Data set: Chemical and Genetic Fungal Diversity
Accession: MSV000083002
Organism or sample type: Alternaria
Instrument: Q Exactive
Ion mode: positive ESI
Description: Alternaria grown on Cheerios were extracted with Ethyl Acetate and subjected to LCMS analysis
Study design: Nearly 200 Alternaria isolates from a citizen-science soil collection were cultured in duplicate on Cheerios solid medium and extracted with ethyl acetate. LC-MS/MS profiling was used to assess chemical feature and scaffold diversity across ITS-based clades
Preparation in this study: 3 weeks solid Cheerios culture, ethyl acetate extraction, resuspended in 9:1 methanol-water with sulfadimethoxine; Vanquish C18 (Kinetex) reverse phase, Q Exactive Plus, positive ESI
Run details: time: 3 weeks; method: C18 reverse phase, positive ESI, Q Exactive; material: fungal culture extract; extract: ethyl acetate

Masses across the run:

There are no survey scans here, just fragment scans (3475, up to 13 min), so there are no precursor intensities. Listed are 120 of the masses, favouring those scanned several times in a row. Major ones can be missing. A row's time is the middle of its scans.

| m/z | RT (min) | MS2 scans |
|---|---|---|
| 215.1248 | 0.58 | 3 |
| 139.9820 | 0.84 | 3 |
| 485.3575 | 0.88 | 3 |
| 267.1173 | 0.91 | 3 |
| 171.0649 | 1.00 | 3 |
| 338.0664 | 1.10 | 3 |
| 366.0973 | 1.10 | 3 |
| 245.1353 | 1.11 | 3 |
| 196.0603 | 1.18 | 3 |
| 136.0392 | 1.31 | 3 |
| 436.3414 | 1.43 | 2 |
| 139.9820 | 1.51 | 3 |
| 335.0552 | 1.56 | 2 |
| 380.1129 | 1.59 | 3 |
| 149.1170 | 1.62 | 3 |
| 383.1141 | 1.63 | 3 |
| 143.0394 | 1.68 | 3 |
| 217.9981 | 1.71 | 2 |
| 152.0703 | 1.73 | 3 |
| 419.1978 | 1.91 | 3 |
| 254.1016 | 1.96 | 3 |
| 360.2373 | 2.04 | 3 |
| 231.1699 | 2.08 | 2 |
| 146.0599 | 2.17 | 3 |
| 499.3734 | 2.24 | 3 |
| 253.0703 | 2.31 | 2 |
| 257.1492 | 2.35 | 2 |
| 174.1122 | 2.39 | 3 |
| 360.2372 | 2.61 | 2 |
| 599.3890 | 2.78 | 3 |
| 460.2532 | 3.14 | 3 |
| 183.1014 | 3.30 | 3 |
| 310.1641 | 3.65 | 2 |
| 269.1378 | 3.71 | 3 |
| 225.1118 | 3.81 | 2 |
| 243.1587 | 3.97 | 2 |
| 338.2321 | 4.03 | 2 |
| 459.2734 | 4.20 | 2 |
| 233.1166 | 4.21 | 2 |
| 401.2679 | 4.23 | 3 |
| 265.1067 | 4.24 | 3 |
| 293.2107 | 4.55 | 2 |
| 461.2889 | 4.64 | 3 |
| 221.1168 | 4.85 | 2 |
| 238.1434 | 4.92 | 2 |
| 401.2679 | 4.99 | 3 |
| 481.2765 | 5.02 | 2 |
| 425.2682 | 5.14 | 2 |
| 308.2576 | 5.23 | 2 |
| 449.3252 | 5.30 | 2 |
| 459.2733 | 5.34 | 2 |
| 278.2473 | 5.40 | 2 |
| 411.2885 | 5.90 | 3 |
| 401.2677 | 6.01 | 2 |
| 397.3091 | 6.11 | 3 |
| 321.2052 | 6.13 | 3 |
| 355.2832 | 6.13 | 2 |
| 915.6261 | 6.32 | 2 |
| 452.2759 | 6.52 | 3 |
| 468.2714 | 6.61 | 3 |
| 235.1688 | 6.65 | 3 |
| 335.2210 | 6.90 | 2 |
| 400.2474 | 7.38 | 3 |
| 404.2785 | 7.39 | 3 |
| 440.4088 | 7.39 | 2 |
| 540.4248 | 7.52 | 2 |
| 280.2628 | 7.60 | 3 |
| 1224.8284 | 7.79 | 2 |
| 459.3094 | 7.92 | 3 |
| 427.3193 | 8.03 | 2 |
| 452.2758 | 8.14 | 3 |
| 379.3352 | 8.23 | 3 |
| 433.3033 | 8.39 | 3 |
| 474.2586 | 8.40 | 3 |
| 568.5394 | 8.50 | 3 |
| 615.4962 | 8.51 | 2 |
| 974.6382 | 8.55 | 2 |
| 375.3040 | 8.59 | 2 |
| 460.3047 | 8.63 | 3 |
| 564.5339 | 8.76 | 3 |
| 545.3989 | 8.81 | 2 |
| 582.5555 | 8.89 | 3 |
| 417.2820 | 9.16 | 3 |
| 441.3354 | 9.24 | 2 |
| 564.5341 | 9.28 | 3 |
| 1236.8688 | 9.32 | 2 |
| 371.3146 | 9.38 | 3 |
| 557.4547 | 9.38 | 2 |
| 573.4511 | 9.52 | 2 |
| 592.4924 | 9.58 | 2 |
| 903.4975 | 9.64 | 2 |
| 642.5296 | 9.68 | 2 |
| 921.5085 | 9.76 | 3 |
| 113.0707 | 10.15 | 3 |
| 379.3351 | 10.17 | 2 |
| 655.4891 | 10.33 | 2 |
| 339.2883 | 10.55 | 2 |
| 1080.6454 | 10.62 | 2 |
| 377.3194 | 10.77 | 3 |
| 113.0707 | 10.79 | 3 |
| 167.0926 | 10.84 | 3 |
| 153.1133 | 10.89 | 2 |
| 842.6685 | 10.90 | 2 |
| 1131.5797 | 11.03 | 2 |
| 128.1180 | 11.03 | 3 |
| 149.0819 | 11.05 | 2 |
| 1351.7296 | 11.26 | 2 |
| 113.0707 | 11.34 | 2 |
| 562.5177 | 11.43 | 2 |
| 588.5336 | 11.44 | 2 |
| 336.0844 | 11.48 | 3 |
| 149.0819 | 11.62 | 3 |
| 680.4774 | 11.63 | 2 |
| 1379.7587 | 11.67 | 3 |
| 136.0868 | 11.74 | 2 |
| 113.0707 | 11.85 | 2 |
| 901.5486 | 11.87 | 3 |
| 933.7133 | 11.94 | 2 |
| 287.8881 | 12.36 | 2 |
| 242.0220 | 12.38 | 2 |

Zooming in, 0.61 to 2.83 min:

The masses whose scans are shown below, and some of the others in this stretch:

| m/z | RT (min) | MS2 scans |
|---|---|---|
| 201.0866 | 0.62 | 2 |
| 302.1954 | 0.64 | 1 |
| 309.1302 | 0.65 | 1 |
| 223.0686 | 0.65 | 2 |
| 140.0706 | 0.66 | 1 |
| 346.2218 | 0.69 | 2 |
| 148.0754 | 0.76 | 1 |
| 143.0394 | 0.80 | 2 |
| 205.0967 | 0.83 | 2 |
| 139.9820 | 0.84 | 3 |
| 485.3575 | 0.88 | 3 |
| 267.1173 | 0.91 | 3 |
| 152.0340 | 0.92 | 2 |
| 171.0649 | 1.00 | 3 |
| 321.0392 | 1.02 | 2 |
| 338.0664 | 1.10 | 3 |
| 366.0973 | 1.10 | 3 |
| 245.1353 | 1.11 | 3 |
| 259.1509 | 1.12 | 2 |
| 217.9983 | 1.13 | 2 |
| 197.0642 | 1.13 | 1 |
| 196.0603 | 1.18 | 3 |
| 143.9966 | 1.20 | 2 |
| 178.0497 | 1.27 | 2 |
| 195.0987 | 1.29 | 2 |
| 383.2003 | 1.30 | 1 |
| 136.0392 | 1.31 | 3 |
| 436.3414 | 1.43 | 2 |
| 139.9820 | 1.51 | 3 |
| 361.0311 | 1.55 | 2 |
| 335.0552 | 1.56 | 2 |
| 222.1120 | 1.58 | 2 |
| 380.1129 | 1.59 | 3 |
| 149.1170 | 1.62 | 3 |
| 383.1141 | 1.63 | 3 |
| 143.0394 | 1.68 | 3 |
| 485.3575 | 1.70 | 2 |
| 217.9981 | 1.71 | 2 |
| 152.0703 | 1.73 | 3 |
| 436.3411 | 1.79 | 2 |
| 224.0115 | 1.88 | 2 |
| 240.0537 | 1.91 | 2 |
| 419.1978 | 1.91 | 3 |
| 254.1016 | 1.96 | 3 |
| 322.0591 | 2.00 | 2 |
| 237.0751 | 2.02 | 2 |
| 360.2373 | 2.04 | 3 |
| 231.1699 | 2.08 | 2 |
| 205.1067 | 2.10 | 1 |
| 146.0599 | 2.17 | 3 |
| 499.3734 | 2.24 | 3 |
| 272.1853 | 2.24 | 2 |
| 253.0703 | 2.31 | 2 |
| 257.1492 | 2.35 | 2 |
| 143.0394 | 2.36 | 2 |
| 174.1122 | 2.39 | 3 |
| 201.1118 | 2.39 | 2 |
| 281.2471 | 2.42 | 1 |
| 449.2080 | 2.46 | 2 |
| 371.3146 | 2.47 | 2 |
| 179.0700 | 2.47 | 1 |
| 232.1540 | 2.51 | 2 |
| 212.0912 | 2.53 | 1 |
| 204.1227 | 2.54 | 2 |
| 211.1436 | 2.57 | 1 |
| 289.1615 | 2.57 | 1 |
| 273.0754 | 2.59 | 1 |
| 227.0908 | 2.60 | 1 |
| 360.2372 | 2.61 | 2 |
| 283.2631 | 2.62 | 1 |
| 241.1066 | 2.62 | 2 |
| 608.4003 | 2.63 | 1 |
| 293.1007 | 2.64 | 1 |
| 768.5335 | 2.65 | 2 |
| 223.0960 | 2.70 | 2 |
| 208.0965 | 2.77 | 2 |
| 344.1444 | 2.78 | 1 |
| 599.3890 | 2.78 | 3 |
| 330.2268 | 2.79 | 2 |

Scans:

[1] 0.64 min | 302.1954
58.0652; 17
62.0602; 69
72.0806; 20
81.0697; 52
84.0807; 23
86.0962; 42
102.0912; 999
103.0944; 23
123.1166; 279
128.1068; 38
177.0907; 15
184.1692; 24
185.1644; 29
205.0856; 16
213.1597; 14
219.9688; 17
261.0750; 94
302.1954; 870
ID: [M+H]+ of C15H27NO5; best candidate, uncertain: CC1(C)CC(OC(=O)CCC(=O)O)CC(C)(C)N1CCO.
Peak formulas, by exact mass: 62.0602 C2H8NO+ | 81.0697 C6H9+ | 86.0962 C5H12N+ | 102.0912 C5H12NO+ | 123.1166 C9H15+ (loss of C6H13NO5) | 302.1954 C15H28NO5+ precursor
Structure candidates for C15H27NO5 [M+H]+, most likely first: CC1(C)CC(OC(=O)CCC(=O)O)CC(C)(C)N1CCO: 0.64 | CC1(C)CC(O)CC(C)(C)N1CCOC(=O)CCC(=O)O: 0.05 | CCON1C(C)(C)CC(OC(=O)CCC(=O)O)CC1(C)C: 0.04 | CC(O)N1C(C)(C)CC(OC(=O)CCC(=O)O)CC1(C)C: 0.03 | not listed: 0.24

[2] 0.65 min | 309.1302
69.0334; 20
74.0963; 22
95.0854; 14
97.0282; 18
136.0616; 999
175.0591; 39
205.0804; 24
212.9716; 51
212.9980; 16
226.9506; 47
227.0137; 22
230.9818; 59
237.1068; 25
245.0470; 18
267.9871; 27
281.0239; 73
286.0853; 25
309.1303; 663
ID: Best ion formula, uncertain: C12H17N6O4+. This ion alone may not settle the call.
Peak formulas, by exact mass: 136.0616 C5H6N5+ (loss of C7H11NO4) | 309.1303 C12H17N6O4+ precursor

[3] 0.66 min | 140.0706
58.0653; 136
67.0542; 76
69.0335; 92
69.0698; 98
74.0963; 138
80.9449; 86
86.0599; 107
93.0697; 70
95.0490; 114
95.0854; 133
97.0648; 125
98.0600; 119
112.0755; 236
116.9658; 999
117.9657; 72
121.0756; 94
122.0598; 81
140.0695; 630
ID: Best ion formula, uncertain: C7H10NO2+.

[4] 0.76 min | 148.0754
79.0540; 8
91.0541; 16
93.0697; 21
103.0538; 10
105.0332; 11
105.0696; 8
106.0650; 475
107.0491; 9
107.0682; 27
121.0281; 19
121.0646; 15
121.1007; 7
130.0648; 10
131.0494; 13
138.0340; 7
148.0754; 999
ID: Composition C9H10NO+; not identified further.
Peak formulas, by exact mass: 93.0697 C7H9+ (loss of C2HNO) | 106.0650 C7H8N+ (loss of C2H2O) | 148.0754 C9H10NO+ precursor

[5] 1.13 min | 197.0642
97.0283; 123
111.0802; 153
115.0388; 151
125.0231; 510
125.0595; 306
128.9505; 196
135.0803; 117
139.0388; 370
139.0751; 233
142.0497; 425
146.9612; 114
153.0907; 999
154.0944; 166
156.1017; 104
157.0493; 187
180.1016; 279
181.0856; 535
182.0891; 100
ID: Low-mass fragments fit 135.0803 C9H11O+, 125.0595 C7H9O2+, 111.0802 C7H11O+, 97.0283 C5H5O2+. Formula: undetermined. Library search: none.

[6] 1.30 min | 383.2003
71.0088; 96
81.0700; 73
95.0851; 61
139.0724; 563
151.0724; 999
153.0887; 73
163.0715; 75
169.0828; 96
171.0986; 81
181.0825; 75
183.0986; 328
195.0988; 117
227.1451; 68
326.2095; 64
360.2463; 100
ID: Low-mass fragments fit 95.0851 C7H11+, 81.0700 C6H9+. Formula: undetermined. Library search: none.

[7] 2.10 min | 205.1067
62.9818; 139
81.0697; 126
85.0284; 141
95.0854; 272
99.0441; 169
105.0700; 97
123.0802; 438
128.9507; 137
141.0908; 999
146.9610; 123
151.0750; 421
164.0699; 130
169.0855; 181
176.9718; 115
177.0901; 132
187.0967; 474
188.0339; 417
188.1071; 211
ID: Composition C9H17O5+; not identified further. This ion alone may not settle the call.
Peak formulas, by exact mass: 81.0697 C6H9+ (loss of C3H8O5) | 85.0284 C4H5O2+ (loss of C5H12O3) | 95.0854 C7H11+ (loss of C2H6O5) | 99.0441 C5H7O2+ (loss of C4H10O3) | 105.0700 C8H9+ | 123.0802 C8H11O+ | 141.0908 C8H13O2+ (loss of CH2O2 + H2O) | 151.0750 C9H11O2+ (loss of 3 H2O) | 169.0855 C9H13O3+ (loss of 2 H2O) | 187.0967 C9H15O4+ (loss of H2O)

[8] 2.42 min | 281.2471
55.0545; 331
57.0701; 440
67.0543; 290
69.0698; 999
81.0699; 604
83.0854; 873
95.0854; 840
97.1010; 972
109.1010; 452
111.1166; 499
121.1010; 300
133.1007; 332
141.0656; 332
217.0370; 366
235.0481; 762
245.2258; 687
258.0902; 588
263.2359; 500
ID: Composition C18H33O2+; not identified further. Likely class: Fatty Acyls.
Peak formulas, by exact mass: 55.0545 C4H7+ | 57.0701 C4H9+ | 67.0543 C5H7+ | 69.0698 C5H9+ | 81.0699 C6H9+ | 83.0854 C6H11+ (loss of C12H22O2) | 95.0854 C7H11+ (loss of C11H22O2) | 97.1010 C7H13+ (loss of C11H20O2) | 109.1010 C8H13+ (loss of C10H20O2) | 111.1166 C8H15+ (loss of C10H18O2) | 133.1007 C10H13+ | 245.2258 C18H29+ (loss of 2 H2O) | 263.2359 C18H31O+ (loss of H2O)

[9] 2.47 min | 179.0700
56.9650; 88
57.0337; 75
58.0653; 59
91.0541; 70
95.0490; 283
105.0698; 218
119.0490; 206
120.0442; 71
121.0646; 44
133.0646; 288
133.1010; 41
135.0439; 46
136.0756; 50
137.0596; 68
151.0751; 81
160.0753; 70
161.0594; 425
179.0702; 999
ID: Composition C10H11O3+; not identified further.
Peak formulas, by exact mass: 57.0337 C3H5O+ (loss of C7H6O2) | 91.0541 C7H7+ (loss of C3H4O3) | 95.0490 C6H7O+ (loss of C4H4O2) | 105.0698 C8H9+ (loss of C2H2O3) | 119.0490 C8H7O+ (loss of C2H4O2) | 121.0646 C8H9O+ (loss of C2H2O2) | 133.0646 C9H9O+ (loss of CH2O2) | 135.0439 C8H7O2+ (loss of C2H4O) | 137.0596 C8H9O2+ (loss of C2H2O) | 151.0751 C9H11O2+ (loss of CO) | 161.0594 C10H9O2+ (loss of H2O) | 179.0702 C10H11O3+ precursor

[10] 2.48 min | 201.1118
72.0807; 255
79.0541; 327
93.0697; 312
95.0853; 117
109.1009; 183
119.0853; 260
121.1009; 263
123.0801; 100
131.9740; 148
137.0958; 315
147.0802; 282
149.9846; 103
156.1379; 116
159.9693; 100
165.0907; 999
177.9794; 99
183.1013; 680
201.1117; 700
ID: Composition C10H17O4+; not identified further.
Peak formulas, by exact mass: 79.0541 C6H7+ (loss of C4H10O4) | 93.0697 C7H9+ (loss of C3H8O4) | 95.0853 C7H11+ (loss of C3H6O4) | 109.1009 C8H13+ (loss of C2H4O4) | 119.0853 C9H11+ | 123.0801 C8H11O+ (loss of C2H6O3) | 137.0958 C9H13O+ (loss of CH2O2 + H2O) | 147.0802 C10H11O+ (loss of 3 H2O) | 165.0907 C10H13O2+ (loss of 2 H2O) | 183.1013 C10H15O3+ (loss of H2O) | 201.1117 C10H17O4+ precursor

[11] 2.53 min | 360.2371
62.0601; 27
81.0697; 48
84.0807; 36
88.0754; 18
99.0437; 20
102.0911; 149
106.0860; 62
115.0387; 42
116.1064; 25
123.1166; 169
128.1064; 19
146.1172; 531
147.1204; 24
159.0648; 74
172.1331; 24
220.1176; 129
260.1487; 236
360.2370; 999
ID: Likely formula C18H33NO6 ([M+H]+, ion C18H34NO6+).
Peak formulas, by exact mass: 62.0601 C2H8NO+ | 81.0697 C6H9+ | 84.0807 C5H10N+ | 102.0911 C5H12NO+ | 106.0860 C4H12NO2+ | 115.0387 C5H7O3+ | 116.1064 C6H14NO+ | 123.1166 C9H15+ | 146.1172 C7H16NO2+ | 159.0648 C7H11O4+ | 172.1331 C9H18NO2+ (loss of C9H16O4) | 220.1176 C9H18NO5+ (loss of C9H16O) | 260.1487 C12H22NO5+ (loss of C6H12O) | 360.2370 C18H34NO6+ precursor
Structure candidates for C18H33NO6 [M+H]+, most likely first: COC(=O)CCC(=O)OC1CC(C)(C)N(OCC(C)(C)O)C(C)(C)C1: 0.04 | CC(C)(O)CON1C(C)(C)CC(OC(=O)CCCC(=O)O)CC1(C)C: 0.03 | CC1(C)CC(O)CC(C)(C)N1CCOCCOC(=O)CCCC(=O)O (in silico): 0.03 | not listed: 0.90

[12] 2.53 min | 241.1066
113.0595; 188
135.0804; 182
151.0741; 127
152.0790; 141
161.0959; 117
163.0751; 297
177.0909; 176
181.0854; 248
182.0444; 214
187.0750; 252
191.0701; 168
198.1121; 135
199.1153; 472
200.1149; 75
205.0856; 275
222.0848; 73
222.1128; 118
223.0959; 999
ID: Likely formula C12H16O5 ([M+H]+, ion C12H17O5+).
Peak formulas, by exact mass: 113.0595 C6H9O2+ (loss of C6H8O3) | 135.0804 C9H11O+ (loss of C3H6O4) | 151.0741 C9H11O2+ (loss of C3H6O3) | 161.0959 C11H13O+ (loss of CH4O4) | 163.0751 C10H11O2+ (loss of C2H6O3) | 177.0909 C11H13O2+ (loss of CH2O2 + H2O) | 181.0854 C10H13O3+ (loss of C2H4O2) | 187.0750 C12H11O2+ (loss of 3 H2O) | 191.0701 C11H11O3+ | 205.0856 C12H13O3+ (loss of 2 H2O) | 223.0959 C12H15O4+ (loss of H2O)

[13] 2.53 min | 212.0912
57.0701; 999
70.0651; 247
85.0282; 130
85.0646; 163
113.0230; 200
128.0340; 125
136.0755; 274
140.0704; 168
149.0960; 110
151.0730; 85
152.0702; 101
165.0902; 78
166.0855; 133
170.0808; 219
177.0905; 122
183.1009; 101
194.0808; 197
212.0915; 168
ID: Composition C10H14NO4+; not identified further.
Peak formulas, by exact mass: 57.0701 C4H9+ (loss of C6H5NO4) | 70.0651 C4H8N+ (loss of C6H6O4) | 85.0282 C4H5O2+ (loss of C6H9NO2) | 85.0646 C5H9O+ (loss of C5H5NO3) | 113.0230 C5H5O3+ (loss of C5H9NO) | 128.0340 C5H6NO3+ (loss of C5H8O) | 136.0755 C8H10NO+ (loss of C2H4O3) | 140.0704 C7H10NO2+ (loss of C3H4O2) | 152.0702 C8H10NO2+ (loss of C2H4O2) | 166.0855 C9H12NO2+ (loss of CH2O2) | 170.0808 C8H12NO3+ (loss of C2H2O) | 194.0808 C10H12NO3+ (loss of H2O) | 212.0915 C10H14NO4+ precursor

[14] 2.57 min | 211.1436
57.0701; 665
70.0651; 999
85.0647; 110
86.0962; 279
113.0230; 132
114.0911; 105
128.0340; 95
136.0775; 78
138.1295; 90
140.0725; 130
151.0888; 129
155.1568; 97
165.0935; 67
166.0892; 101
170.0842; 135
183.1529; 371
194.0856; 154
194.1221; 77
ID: Low-mass fragments fit 114.0911 C6H12NO+, 86.0962 C5H12N+, 85.0647 C5H9O+, 70.0651 C4H8N+, 57.0701 C4H9+. Possible markers: 86.0962 (leucine or isoleucine immonium), 70.0651 (proline immonium). Formula: undetermined. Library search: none.

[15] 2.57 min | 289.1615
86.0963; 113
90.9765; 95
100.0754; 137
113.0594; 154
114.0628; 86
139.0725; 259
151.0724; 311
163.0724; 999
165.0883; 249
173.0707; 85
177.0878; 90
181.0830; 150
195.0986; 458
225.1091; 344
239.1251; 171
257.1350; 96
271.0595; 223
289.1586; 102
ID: Likely formula C10H20N6O4 ([M+H]+, ion C10H21N6O4+). Likely class: Organooxygen compounds.
Peak formulas, by exact mass: 86.0963 C5H12N+ | 100.0754 C5H10NO+ (loss of C5H11N5O3) | 113.0594 C6H9O2+ (loss of C4H12N6O2) | 177.0878 C7H9N6+ | 195.0986 C7H11N6O+ | 225.1091 C8H13N6O2+ | 239.1251 C9H15N6O2+ | 257.1350 C9H17N6O3+ (loss of CH4O) | 289.1586 C10H21N6O4+ precursor
Structure candidates for C10H20N6O4 [M+H]+, most likely first: COCNc1nc(NCOC)nc(N(CO)COC)n1: 0.33 | COCN(CO)c1nc(N)nc(N(COC)COC)n1: 0.23 | not listed: 0.44

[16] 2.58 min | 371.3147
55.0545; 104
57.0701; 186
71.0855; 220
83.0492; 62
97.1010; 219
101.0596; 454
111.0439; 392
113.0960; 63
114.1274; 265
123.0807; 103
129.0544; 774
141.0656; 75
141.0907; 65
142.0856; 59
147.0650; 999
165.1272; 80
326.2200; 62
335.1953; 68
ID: Likely Di(2-ethylhexyl) adipate, CCCCC(CC)COC(=O)CCCCC(=O)OCC(CC)CCCC (C22H42O4, [M+H]+). Likely class: Fatty Acyls.
Peak formulas, by exact mass: 55.0545 C4H7+ | 57.0701 C4H9+ (*CCCC) | 71.0855 C5H11+ | 83.0492 C5H7O+ | 97.1010 C7H13+ | 101.0596 C5H9O2+ | 111.0439 C6H7O2+ | 113.0960 C7H13O+ | 123.0807 C8H11O+ | 129.0544 C6H9O3+ | 141.0907 C8H13O2+ | 147.0650 C6H11O4+ | 165.1272 C11H17O+
Structure candidates for C22H42O4 [M+H]+, most likely first: Di(2-ethylhexyl) adipate, CCCCC(CC)COC(=O)CCCCC(=O)OCC(CC)CCCC: 0.86 | not listed: 0.14

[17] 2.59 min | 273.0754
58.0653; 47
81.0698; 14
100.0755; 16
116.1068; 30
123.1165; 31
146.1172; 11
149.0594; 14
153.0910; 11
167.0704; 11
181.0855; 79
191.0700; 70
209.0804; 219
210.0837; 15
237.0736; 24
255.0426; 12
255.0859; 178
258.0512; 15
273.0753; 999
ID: Likely formula C15H12O5 ([M+H]+, ion C15H13O5+).

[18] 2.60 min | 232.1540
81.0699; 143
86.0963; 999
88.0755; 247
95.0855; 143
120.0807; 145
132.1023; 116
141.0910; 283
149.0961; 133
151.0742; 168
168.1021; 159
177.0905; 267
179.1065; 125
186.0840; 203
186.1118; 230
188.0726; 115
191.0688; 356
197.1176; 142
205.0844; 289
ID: Best ion formula, uncertain: C11H22NO4+. Likely class: Carboxylic acids and derivatives. This scan alone may not settle the call.
Peak formulas, by exact mass: 81.0699 C6H9+ (loss of C5H13NO4) | 86.0963 C5H12N+ (loss of C6H10O4) | 88.0755 C4H10NO+ (loss of C7H12O3) | 95.0855 C7H11+ (loss of C4H11NO4) | 120.0807 C8H10N+ | 132.1023 C6H14NO2+ (loss of C5H8O2) | 141.0910 C8H13O2+ (loss of C3H9NO2) | 149.0961 C10H13O+ | 151.0742 C9H11O2+ | 168.1021 C9H14NO2+ | 179.1065 C11H15O2+ (loss of 2 H2O + NH3) | 186.1118 C9H16NO3+ (loss of C2H6O) | 197.1176 C11H17O3+ (loss of H2O + NH3)

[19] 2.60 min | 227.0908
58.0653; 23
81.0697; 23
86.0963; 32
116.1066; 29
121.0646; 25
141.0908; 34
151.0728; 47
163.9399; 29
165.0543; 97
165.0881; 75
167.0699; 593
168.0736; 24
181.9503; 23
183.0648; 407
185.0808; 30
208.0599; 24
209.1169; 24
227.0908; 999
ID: Best ion formula, uncertain: C11H15O5+.
Peak formulas, by exact mass: 121.0646 C8H9O+ (loss of C3H6O4) | 141.0908 C8H13O2+ (loss of C3H2O3) | 165.0543 C9H9O3+ (loss of C2H6O2) | 167.0699 C9H11O3+ (loss of C2H4O2) | 183.0648 C9H11O4+ (loss of C2H4O) | 185.0808 C9H13O4+ (loss of C2H2O) | 227.0908 C11H15O5+ precursor

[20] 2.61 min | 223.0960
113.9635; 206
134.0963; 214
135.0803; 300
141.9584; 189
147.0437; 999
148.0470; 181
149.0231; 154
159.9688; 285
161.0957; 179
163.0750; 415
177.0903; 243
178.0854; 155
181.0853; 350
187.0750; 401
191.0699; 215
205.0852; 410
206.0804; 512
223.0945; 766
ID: Neutral losses: H2O to 205.0852, 2 H2O to 187.0750, C2H2O to 181.0853, C2H4O2 to 163.0750. Low-mass fragments fit 135.0803 C9H11O+. Formula: undetermined. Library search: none.

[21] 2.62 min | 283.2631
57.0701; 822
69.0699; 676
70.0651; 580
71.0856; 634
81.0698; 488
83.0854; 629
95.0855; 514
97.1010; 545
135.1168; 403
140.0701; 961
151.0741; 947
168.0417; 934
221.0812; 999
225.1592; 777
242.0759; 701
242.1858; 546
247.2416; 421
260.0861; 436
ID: Neutral losses: 2 H2O to 247.2416. Low-mass fragments fit 97.1010 C7H13+, 95.0855 C7H11+, 83.0854 C6H11+, 81.0698 C6H9+, 71.0856 C5H11+, 70.0651 C4H8N+, 69.0699 C5H9+, 57.0701 C4H9+. Possible markers: 70.0651 (proline immonium). Formula: undetermined. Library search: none.

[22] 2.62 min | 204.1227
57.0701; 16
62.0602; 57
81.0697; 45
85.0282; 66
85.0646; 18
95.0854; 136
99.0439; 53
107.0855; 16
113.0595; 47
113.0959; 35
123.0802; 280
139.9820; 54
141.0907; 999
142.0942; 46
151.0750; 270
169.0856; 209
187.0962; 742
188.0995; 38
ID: Composition C9H18NO4+; not identified further.
Peak formulas, by exact mass: 81.0697 C6H9+ (loss of C3H9NO4) | 85.0282 C4H5O2+ (loss of C5H13NO2) | 95.0854 C7H11+ (loss of C2H7NO4) | 99.0439 C5H7O2+ (loss of C4H11NO2) | 113.0595 C6H9O2+ (loss of C3H9NO2) | 123.0802 C8H11O+ | 141.0907 C8H13O2+ (loss of CH5NO2) | 151.0750 C9H11O2+ (loss of 2 H2O + NH3) | 169.0856 C9H13O3+ (loss of H2O + NH3) | 187.0962 C9H15O4+ (loss of NH3)

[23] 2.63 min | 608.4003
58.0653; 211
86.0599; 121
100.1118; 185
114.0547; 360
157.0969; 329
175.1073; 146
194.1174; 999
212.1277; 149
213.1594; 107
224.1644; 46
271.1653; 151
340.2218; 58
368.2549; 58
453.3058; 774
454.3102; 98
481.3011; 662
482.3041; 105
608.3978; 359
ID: Likely formula C31H53N5O7 ([M+H]+, ion C31H54N5O7+). Likely class: Peptidomimetics.
Peak formulas, by exact mass: 58.0653 C3H8N+ | 86.0599 C4H8NO+ | 100.1118 C6H14N+ | 114.0547 C5H8NO2+ | 157.0969 C7H13N2O2+ | 175.1073 C7H15N2O3+ | 194.1174 C11H16NO2+ | 212.1277 C11H18NO3+ | 213.1594 C11H21N2O2+ | 224.1644 C13H22NO2+ | 271.1653 C13H23N2O4+ | 340.2218 C17H30N3O4+ | 453.3058 C23H41N4O5+ (loss of C8H13NO2) | 481.3011 C24H41N4O6+ (loss of C7H13NO) | 608.3978 C31H54N5O7+ precursor
Structure candidates for C31H53N5O7 [M+H]+, most likely first: CCC(C)C1NC(=O)C2CCCN2C(=O)C(C(C)CC)OC(=O)CCNC(=O)C(C)N(C)C(=O)C(C(C)CC)N(C)C1=O: 0.07 | CCC(C)C1N=C(O)C2CCCN2C(=O)C(CC(C)C)OC(=O)CCN=C(O)C(C)N(C)C(=O)C(C(C)CC)N(C)C1=O: 0.06 | not listed: 0.87

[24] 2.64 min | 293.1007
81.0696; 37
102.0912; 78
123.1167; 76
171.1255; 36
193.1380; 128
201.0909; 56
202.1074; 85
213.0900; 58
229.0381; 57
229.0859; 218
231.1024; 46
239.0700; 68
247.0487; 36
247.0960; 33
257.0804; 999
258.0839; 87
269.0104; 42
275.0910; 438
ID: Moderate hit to Altenuene, C1(=O)OC2(C)CC(O)C(O)C=C2c2cc(OC)cc(O)c21; C15H16O6 as [M+H]+. The formula is firmer than the structure. Compound class: Benzopyrans.
Peak formulas, by exact mass: 213.0900 C14H13O2+ (loss of CH4O4) | 229.0859 C14H13O3+ (loss of CH2O2 + H2O) | 239.0700 C15H11O3+ (loss of 3 H2O) | 247.0960 C14H15O4+ (loss of CH2O2) | 257.0804 C15H13O4+ (loss of 2 H2O) | 275.0910 C15H15O5+ (loss of H2O)

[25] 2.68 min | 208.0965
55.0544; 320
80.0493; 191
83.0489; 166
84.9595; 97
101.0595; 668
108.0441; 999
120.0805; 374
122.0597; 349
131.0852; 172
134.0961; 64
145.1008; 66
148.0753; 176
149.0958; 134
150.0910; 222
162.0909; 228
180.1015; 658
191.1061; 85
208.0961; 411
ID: Composition C11H14NO3+; not identified further.
Peak formulas, by exact mass: 55.0544 C4H7+ (loss of C7H7NO3) | 80.0493 C5H6N+ (loss of C6H8O3) | 83.0489 C5H7O+ (loss of C6H7NO2) | 101.0595 C5H9O2+ (loss of C6H5NO) | 108.0441 C6H6NO+ (loss of C5H8O2) | 120.0805 C8H10N+ (loss of C3H4O3) | 122.0597 C7H8NO+ (loss of C4H6O2) | 131.0852 C10H11+ (loss of CH3NO3) | 134.0961 C9H12N+ (loss of C2H2O3) | 148.0753 C9H10NO+ (loss of C2H4O2) | 149.0958 C10H13O+ (loss of CHNO2) | 150.0910 C9H12NO+ (loss of C2H2O2) | 162.0909 C10H12NO+ (loss of CH2O2) | 180.1015 C10H14NO2+ (loss of CO) | 208.0961 C11H14NO3+ precursor

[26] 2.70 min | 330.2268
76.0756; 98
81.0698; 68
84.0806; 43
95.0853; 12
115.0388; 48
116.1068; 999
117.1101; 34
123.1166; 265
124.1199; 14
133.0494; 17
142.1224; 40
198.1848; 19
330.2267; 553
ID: Likely formula C17H31NO5 ([M+H]+, ion C17H32NO5+). Likely class: Fatty Acyls.
Peak formulas, by exact mass: 76.0756 C3H10NO+ | 81.0698 C6H9+ | 84.0806 C5H10N+ | 115.0388 C5H7O3+ | 116.1068 C6H14NO+ | 123.1166 C9H15+ | 142.1224 C8H16NO+ (loss of C9H16O4) | 330.2267 C17H32NO5+ precursor
Structure candidates for C17H31NO5 [M+H]+, most likely first: COCCN1C(C)(C)CC(OC(=O)CCCC(=O)O)CC1(C)C (in silico): 0.09 | COCCN1C(C)(C)CC(OC(=O)CCC(=O)OC)CC1(C)C (in silico): 0.06 | not listed: 0.85

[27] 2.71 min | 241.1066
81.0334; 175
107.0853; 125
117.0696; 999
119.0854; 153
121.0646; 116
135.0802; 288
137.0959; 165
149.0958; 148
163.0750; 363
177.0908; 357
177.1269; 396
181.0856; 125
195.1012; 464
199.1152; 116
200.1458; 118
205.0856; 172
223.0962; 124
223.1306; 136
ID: Likely formula C12H16O5 ([M+H]+, ion C12H17O5+).
Peak formulas, by exact mass: 81.0334 C5H5O+ (loss of C7H12O4) | 107.0853 C8H11+ (loss of C4H6O5) | 117.0696 C9H9+ (loss of C3H8O5) | 119.0854 C9H11+ (loss of C3H6O5) | 121.0646 C8H9O+ (loss of C4H8O4) | 135.0802 C9H11O+ (loss of C3H6O4) | 137.0959 C9H13O+ (loss of C3H4O4) | 149.0958 C10H13O+ (loss of C2H4O4) | 163.0750 C10H11O2+ (loss of C2H6O3) | 177.0908 C11H13O2+ (loss of CH2O2 + H2O) | 181.0856 C10H13O3+ (loss of C2H4O2) | 195.1012 C11H15O3+ (loss of CH2O2) | 205.0856 C12H13O3+ (loss of 2 H2O) | 223.0962 C12H15O4+ (loss of H2O)
Structure candidates for C12H16O5 [M+H]+, most likely first: 2-carboxyethyl-5-furanpentanoic acid, O=C(O)CCCCc1ccc(CCC(=O)O)o1: 0.18 | 3-methyl-5-carboxypropyl-2-furanpropanoic acid, Cc1cc(CCCC(=O)O)oc1CCC(=O)O: 0.04 | not listed: 0.78

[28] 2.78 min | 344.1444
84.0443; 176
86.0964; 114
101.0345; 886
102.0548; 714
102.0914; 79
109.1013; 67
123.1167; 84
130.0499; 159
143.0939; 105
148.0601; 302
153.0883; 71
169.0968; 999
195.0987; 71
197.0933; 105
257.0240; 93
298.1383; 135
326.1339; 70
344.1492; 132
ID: Likely formula C14H21N3O7 ([M+H]+, ion C14H22N3O7+). Likely class: Carboxylic acids and derivatives.
Peak formulas, by exact mass: 84.0443 C4H6NO+ | 86.0964 C5H12N+ | 101.0345 C3H5N2O2+ | 102.0548 C4H8NO2+ | 102.0914 C5H12NO+ | 109.1013 C8H13+ | 123.1167 C9H15+ | 130.0499 C5H8NO3+ | 148.0601 C5H10NO4+ (loss of C9H12N2O3) | 169.0968 C8H13N2O2+ (loss of C6H9NO5) | 298.1383 C13H20N3O5+ (loss of CH2O2) | 326.1339 C14H20N3O6+ (loss of H2O)

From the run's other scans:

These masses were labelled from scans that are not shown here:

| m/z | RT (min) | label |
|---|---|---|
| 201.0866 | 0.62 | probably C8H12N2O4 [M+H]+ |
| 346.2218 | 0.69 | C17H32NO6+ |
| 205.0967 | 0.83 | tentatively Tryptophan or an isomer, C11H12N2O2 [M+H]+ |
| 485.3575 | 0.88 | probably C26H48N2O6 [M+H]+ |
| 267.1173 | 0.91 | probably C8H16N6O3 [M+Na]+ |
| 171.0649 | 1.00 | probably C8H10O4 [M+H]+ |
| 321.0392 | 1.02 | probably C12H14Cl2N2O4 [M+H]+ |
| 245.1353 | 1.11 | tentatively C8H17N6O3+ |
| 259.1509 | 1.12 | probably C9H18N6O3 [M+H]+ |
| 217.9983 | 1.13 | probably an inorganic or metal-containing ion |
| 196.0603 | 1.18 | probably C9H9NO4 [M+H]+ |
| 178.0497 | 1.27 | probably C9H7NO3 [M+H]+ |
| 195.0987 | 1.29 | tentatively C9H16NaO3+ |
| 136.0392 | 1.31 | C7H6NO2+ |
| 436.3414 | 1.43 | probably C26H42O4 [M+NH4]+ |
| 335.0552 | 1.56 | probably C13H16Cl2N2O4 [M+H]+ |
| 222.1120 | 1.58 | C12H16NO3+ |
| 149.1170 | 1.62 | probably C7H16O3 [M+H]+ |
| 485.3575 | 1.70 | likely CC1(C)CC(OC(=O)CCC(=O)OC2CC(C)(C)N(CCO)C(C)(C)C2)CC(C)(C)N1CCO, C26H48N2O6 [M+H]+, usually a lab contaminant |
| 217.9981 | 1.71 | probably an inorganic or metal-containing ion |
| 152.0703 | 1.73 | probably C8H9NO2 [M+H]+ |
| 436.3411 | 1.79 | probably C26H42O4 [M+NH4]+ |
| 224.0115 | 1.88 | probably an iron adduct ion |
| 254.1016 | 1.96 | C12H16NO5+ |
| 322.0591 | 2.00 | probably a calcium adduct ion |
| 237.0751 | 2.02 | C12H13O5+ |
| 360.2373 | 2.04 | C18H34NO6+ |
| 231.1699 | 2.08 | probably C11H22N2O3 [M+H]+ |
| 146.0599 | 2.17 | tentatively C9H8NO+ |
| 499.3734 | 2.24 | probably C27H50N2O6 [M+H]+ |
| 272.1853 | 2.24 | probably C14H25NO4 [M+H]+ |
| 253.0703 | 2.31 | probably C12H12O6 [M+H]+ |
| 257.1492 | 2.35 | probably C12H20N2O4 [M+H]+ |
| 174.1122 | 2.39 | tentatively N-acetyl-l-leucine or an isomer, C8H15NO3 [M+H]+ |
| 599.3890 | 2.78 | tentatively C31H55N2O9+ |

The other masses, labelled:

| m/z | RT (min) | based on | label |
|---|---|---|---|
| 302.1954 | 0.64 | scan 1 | tentatively CC1(C)CC(OC(=O)CCC(=O)O)CC(C)(C)N1CCO, C15H27NO5 [M+H]+, usually a lab contaminant |
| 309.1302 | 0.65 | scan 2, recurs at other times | tentatively C12H17N6O4+ (perhaps background, or a peak's tail) |
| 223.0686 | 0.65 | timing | probably [M+Na]+ of the molecule that gives 201.0866 (C8H12N2O4) |
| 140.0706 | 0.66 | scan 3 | tentatively C7H10NO2+ |
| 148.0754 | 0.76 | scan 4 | C9H10NO+ |
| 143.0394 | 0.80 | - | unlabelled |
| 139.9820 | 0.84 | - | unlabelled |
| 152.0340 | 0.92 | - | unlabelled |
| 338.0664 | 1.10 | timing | probably [M+NH4]+ of the molecule that gives 321.0392 (C12H14Cl2N2O4) |
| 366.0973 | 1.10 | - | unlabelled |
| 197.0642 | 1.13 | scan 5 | unlabelled |
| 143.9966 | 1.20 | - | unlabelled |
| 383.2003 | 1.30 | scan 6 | unlabelled |
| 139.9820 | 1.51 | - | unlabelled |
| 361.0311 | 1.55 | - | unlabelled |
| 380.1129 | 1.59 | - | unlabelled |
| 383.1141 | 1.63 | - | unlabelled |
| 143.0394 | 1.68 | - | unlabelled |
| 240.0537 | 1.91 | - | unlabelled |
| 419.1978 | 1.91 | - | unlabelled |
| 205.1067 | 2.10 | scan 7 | probably C9H17O5+ |
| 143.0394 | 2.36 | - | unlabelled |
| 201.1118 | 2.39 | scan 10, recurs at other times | C10H17O4+ (perhaps background, or a peak's tail) |
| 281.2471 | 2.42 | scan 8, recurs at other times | C18H33O2+ (perhaps background, or a peak's tail) |
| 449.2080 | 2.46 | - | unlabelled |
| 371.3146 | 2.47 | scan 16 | likely Di(2-ethylhexyl) adipate, C22H42O4 [M+H]+, usually a lab contaminant |
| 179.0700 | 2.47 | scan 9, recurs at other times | C10H11O3+ (perhaps background, or a peak's tail) |
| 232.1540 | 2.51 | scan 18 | tentatively C11H22NO4+ |
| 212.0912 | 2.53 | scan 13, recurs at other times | C10H14NO4+ (perhaps background, or a peak's tail) |
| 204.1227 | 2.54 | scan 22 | C9H18NO4+ |
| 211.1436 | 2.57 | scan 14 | unlabelled |
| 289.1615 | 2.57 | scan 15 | probably C10H20N6O4 [M+H]+ |
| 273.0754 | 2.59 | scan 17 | probably C15H12O5 [M+H]+ |
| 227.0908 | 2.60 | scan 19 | tentatively C11H15O5+ |
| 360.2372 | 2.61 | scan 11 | probably C18H33NO6 [M+H]+ |
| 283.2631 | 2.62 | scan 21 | unlabelled |
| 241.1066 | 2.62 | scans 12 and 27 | probably C12H16O5 [M+H]+ |
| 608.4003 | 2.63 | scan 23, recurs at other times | probably C31H53N5O7 [M+H]+ (perhaps background, or a peak's tail) |
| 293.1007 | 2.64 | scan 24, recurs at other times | tentatively Altenuene or an isomer, C15H16O6 [M+H]+ (perhaps background, or a peak's tail) |
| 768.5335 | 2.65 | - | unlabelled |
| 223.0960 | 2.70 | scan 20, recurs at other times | unlabelled (perhaps background, or a peak's tail) |
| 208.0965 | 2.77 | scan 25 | C11H14NO3+ |
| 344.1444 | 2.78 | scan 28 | probably C14H21N3O7 [M+H]+ |
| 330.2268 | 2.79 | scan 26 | probably C17H31NO5 [M+H]+ |

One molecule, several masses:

- At 0.62 min, 2 masses probably come from one molecule, C8H12N2O4: 201.0866 [M+H]+ and 223.0686 [M+Na]+.
- At 1.02 min, 2 masses probably come from one molecule, C12H14Cl2N2O4: 321.0392 [M+H]+ and 338.0664 [M+NH4]+.